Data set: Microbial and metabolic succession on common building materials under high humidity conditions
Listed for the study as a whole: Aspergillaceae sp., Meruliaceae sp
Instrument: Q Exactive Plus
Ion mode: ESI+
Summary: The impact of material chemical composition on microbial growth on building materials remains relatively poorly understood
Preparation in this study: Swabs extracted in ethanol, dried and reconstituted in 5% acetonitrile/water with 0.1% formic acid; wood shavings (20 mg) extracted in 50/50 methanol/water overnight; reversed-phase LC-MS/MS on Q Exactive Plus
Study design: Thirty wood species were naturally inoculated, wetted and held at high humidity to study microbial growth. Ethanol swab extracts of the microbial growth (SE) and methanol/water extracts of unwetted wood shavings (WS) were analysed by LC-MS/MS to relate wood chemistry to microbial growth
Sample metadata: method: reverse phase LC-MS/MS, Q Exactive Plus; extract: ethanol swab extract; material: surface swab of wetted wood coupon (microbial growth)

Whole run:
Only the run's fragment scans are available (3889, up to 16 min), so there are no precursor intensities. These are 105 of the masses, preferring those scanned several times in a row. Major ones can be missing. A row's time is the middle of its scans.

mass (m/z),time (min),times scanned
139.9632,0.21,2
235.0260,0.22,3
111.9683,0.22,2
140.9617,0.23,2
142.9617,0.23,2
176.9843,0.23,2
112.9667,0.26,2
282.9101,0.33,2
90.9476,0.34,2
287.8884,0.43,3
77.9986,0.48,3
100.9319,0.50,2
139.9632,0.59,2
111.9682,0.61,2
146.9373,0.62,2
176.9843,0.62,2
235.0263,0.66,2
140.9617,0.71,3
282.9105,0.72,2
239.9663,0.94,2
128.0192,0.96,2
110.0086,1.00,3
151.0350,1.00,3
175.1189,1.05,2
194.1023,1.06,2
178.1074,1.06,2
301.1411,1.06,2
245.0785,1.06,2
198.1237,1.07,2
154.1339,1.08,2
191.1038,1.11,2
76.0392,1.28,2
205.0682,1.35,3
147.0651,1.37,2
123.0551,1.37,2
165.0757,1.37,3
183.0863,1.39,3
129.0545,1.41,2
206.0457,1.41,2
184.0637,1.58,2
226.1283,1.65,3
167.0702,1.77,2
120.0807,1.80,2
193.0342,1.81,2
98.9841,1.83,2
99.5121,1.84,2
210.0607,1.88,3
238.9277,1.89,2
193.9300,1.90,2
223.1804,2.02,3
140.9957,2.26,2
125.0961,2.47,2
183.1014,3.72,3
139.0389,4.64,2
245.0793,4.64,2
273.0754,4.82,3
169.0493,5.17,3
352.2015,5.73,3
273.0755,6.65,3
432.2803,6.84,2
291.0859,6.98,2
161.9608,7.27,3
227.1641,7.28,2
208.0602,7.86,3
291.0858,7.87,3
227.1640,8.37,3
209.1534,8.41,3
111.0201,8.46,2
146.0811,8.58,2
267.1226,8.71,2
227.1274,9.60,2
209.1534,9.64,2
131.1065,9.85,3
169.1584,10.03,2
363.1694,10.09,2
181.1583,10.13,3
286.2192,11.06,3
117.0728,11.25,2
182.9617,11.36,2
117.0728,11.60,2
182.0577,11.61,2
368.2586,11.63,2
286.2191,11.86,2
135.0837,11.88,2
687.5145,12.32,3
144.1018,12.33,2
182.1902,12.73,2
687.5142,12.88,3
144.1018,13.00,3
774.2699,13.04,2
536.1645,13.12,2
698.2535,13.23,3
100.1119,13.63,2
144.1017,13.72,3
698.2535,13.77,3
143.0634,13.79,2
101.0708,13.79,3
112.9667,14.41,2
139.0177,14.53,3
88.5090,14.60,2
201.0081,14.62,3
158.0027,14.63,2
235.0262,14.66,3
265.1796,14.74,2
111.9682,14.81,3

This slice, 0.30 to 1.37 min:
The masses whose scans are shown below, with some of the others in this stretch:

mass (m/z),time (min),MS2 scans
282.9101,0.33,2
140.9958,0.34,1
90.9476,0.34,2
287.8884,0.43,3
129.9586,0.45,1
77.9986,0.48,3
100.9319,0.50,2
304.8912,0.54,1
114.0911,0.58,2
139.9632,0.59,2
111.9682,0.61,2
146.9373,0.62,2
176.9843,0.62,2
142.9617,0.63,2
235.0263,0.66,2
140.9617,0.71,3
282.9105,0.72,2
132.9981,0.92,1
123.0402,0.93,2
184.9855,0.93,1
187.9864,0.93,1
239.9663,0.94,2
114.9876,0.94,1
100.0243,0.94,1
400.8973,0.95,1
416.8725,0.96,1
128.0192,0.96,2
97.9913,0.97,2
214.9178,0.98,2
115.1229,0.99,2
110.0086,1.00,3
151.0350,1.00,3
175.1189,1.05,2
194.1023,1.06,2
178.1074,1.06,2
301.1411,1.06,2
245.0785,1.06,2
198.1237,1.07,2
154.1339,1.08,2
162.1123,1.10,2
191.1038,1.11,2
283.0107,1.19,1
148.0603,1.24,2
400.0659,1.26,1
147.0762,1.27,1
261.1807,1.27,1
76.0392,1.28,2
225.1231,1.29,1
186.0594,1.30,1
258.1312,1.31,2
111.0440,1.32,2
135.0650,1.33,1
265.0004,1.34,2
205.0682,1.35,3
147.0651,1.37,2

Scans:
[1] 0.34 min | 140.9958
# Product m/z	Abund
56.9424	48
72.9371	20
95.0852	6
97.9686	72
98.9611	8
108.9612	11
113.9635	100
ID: Reads as inorganic or metal-containing ion.

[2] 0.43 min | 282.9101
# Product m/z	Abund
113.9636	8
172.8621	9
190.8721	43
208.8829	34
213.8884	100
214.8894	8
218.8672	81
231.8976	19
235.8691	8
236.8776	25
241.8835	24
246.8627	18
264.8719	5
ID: Reads as inorganic or metal-containing ion.

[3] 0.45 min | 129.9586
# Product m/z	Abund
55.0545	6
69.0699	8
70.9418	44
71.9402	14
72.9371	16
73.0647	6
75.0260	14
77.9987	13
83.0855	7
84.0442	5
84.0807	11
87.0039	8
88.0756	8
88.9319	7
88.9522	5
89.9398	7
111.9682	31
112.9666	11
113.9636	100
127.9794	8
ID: Likely iron adduct ion: FeC2H4NO2+.

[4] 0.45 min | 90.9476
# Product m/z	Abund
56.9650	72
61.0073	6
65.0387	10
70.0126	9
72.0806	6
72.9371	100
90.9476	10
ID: Reads as inorganic or metal-containing ion. A better scan would help confirm this.

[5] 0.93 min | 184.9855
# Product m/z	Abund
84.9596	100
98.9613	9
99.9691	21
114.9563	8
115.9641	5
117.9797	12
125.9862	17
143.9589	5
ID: Reads as inorganic or metal-containing ion.

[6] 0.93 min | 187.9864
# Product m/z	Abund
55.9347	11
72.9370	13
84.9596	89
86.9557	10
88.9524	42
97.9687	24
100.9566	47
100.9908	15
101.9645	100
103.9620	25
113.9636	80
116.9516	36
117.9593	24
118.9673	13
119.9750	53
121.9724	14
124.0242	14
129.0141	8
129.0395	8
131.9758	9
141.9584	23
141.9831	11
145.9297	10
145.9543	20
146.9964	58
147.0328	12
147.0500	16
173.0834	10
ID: Reads as inorganic or metal-containing ion.

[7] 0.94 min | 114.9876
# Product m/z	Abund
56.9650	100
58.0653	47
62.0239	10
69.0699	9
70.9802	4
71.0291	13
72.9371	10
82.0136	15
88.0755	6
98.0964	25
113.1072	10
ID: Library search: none. No formula scored well.

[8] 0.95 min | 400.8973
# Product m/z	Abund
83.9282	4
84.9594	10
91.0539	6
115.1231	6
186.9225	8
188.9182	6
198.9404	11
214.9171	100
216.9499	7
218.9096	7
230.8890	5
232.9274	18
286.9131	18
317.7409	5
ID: Reads as inorganic or metal-containing ion.

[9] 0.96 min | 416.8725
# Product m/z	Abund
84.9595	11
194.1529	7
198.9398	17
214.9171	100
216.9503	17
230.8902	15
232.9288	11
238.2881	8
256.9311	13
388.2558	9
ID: Reads as inorganic or metal-containing ion.

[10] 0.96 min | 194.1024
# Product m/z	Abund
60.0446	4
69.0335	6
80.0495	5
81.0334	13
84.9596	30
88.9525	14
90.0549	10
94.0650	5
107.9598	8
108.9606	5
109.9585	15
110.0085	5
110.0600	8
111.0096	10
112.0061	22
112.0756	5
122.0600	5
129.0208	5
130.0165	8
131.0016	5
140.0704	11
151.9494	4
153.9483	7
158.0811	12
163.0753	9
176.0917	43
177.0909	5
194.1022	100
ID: Best ion formula, uncertain: C7H16NO5+.

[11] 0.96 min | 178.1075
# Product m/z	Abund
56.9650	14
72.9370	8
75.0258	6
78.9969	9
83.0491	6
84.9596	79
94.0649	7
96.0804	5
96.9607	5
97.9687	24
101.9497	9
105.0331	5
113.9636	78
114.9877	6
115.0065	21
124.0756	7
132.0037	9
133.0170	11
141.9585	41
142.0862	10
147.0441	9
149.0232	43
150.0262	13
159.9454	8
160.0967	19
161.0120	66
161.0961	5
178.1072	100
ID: Likely formula C7H15NO4 ([M+H]+, ion C7H16NO4+). Much of the strong signal is not assigned to this ion.

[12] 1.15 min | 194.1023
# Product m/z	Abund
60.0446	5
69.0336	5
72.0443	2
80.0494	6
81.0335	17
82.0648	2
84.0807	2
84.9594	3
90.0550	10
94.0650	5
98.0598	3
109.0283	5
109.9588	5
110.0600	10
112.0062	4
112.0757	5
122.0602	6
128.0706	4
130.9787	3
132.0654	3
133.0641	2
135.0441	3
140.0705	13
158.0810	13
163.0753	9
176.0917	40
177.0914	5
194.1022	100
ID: Likely formula C7H15NO5 ([M+H]+, ion C7H16NO5+).
Peaks: 194.1022 precursor; 176.0917 C7H14NO4+ (loss of H2O); 158.0810 C7H12NO3+ (loss of 2 H2O); 140.0705 C7H10NO2+ (loss of 3 H2O); 132.0654 C5H10NO3+ (loss of C2H6O2); 128.0706 C6H10NO2+; 122.0602 C7H8NO+; 112.0757 C6H10NO+; 110.0600 C6H8NO+; 109.0283 C6H5O2+; 98.0598 C5H8NO+; 94.0650 C6H8N+; 90.0550 C3H8NO2+; 84.0807 C5H10N+; 82.0648 C5H8N+; 81.0335 C5H5O+; 80.0494 C5H6N+; 72.0443 C3H6NO+; 69.0336 C4H5O+; 60.0446 C2H6NO+
Structure candidates for C7H15NO5 [M+H]+, most likely first: beta-Homomannojirimycin, OCC1NC(CO)C(O)C(O)C1O (15%); 2-[(1S)-1,2-dihydroxyethyl]piperidine-3,4,5-triol, OCC(O)C1NCC(O)C(O)C1O (5%); OCC(O)C1NC(CO)C(O)C1O (4%); none of these (76%)

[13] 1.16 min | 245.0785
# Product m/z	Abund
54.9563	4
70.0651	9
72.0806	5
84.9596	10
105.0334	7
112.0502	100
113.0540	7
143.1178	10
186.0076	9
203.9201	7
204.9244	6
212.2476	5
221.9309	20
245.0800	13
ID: Ion formula C12H14NaO4+; adduct and structure open. Likely class: Benzene and substituted derivatives. Another ion of the same compound would help confirm this.
Peaks: 245.0800 precursor; 105.0334 C7H5O+

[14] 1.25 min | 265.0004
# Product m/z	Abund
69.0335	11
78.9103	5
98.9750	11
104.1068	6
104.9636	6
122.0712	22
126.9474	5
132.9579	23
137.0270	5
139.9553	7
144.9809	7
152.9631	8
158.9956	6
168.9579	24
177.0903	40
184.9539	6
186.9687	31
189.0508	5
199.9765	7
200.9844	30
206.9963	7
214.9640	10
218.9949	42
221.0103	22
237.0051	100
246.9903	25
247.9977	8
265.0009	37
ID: Likely iron adduct ion: FeC7H13O7+.

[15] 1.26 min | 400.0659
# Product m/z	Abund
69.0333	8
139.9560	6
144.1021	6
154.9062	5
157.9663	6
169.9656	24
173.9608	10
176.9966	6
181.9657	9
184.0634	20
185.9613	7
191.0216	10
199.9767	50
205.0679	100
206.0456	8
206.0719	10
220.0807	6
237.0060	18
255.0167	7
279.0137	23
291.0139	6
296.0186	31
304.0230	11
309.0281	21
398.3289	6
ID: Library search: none. No formula scored well. Small ions: 144.1021 C7H14NO2+, 69.0333 C4H5O+.

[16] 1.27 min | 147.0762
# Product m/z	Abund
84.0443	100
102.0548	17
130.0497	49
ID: Glutamine, C5H10N2O3, [M+H]+, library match (level 2). SMILES C(CC(=N)O)C(N)C(=O)O.
Peaks: 130.0497 C5H8NO3+ (loss of NH3); 102.0548 C4H8NO2+ (loss of CH3NO); 84.0443 C4H6NO+ (loss of CH5NO2)

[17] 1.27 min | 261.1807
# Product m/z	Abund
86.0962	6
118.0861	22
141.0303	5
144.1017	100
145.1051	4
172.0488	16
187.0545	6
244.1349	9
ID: Ion formula C12H25N2O4+; adduct and structure open.
Peaks: 144.1017 C7H14NO2+; 118.0861 C5H12NO2+; 86.0962 C5H12N+

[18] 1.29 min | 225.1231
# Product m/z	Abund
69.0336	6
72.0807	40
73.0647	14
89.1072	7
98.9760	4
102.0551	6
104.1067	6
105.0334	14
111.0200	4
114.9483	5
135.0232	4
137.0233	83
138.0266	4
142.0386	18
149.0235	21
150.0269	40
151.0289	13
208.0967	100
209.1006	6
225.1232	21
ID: Likely formula C11H16N2O3 ([M+H]+, ion C11H17N2O3+). A better scan would help confirm this.
Peaks: 225.1232 precursor; 208.0967 C11H14NO3+ (loss of NH3); 137.0233 C7H5O3+ (loss of C4H12N2); 105.0334 C7H5O+; 104.1067 C5H14NO+; 102.0551 C4H8NO2+; 89.1072 C4H13N2+; 73.0647 C4H9O+; 72.0807 C4H10N+; 69.0336 C4H5O+
Structure candidates for C11H16N2O3 [M+H]+, most likely first: N-(4-aminobutyl)-2,5-dihydroxybenzamide, NCCCCNC(=O)c1cc(O)ccc1O (23%); N-(4-aminobutyl)-2,4-dihydroxybenzamide, NCCCCNC(=O)c1ccc(O)cc1O (in silico) (5%); Aminochelin, NCCCCNC(=O)c1cccc(O)c1O (4%); none of these (68%)

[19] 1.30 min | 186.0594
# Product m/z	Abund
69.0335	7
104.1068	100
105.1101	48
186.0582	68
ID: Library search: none. No formula scored well. Small ions: 69.0335 C4H5O+.

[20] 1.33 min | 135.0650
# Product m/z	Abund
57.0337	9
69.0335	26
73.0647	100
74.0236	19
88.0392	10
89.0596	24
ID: Likely formula C5H10O4 ([M+H]+, ion C5H11O4+).
Peaks: 89.0596 C4H9O2+ (loss of CH2O2); 73.0647 C4H9O+ (loss of CH2O3); 69.0335 C4H5O+; 57.0337 C3H5O+ (loss of C2H6O3)

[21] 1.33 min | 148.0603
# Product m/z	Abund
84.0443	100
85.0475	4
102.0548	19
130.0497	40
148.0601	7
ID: Neutral formula C5H9NO4 ([M+H]+); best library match glutamic acid, SMILES NC(CCC(=O)O)C(=O)O. Class: Organic acids and derivatives > Carboxylic acids and derivatives.
Peaks: 148.0601 precursor; 130.0497 C5H8NO3+ (loss of H2O); 102.0548 C4H8NO2+ (loss of CH2O2); 84.0443 C4H6NO+ (loss of CH2O2 + H2O)

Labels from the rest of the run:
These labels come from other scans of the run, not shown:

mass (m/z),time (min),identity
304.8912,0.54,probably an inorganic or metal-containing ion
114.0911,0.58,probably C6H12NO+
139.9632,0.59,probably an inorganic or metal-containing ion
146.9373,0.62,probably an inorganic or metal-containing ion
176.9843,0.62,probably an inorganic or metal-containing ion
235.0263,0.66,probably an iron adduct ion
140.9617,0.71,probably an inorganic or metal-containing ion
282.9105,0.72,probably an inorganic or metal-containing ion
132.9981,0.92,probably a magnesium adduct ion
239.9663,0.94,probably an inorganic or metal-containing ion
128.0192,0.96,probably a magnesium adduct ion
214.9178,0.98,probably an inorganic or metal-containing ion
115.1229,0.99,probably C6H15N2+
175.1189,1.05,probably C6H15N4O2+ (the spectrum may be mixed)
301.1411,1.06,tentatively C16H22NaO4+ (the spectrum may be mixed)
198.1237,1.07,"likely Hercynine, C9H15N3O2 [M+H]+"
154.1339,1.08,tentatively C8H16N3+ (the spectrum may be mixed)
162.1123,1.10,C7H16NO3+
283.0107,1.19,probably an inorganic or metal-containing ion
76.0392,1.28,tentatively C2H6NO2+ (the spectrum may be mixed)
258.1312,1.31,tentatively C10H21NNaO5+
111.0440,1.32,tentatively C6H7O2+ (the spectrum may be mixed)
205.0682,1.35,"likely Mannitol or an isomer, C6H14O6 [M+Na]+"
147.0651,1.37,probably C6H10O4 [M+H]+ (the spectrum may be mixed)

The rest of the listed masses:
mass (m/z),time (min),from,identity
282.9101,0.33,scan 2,probably an inorganic or metal-containing ion
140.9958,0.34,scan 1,probably an inorganic or metal-containing ion
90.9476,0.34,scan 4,probably an inorganic or metal-containing ion
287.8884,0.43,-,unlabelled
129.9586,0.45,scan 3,probably an iron adduct ion
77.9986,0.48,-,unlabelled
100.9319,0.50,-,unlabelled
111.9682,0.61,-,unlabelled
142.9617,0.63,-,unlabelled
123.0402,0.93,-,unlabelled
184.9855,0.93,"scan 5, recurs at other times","probably an inorganic or metal-containing ion (perhaps background, or a peak's tail)"
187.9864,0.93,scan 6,probably an inorganic or metal-containing ion
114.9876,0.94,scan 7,unlabelled
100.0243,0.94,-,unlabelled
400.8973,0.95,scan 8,probably an inorganic or metal-containing ion
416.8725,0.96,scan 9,probably an inorganic or metal-containing ion
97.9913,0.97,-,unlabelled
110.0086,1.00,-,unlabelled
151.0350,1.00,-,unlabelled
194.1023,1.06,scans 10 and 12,probably C7H15NO5 [M+H]+
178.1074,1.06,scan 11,probably C7H15NO4 [M+H]+ (the spectrum may be mixed)
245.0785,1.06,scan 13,probably C12H14NaO4+
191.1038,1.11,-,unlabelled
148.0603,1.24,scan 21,"putatively glutamic acid, C5H9NO4 [M+H]+"
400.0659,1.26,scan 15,unlabelled
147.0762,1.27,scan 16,"putatively Glutamine, C5H10N2O3 [M+H]+"
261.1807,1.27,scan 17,C12H25N2O4+
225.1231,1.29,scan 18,probably C11H16N2O3 [M+H]+
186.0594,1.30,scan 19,unlabelled
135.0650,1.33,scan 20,probably C5H10O4 [M+H]+
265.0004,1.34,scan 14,probably an iron adduct ion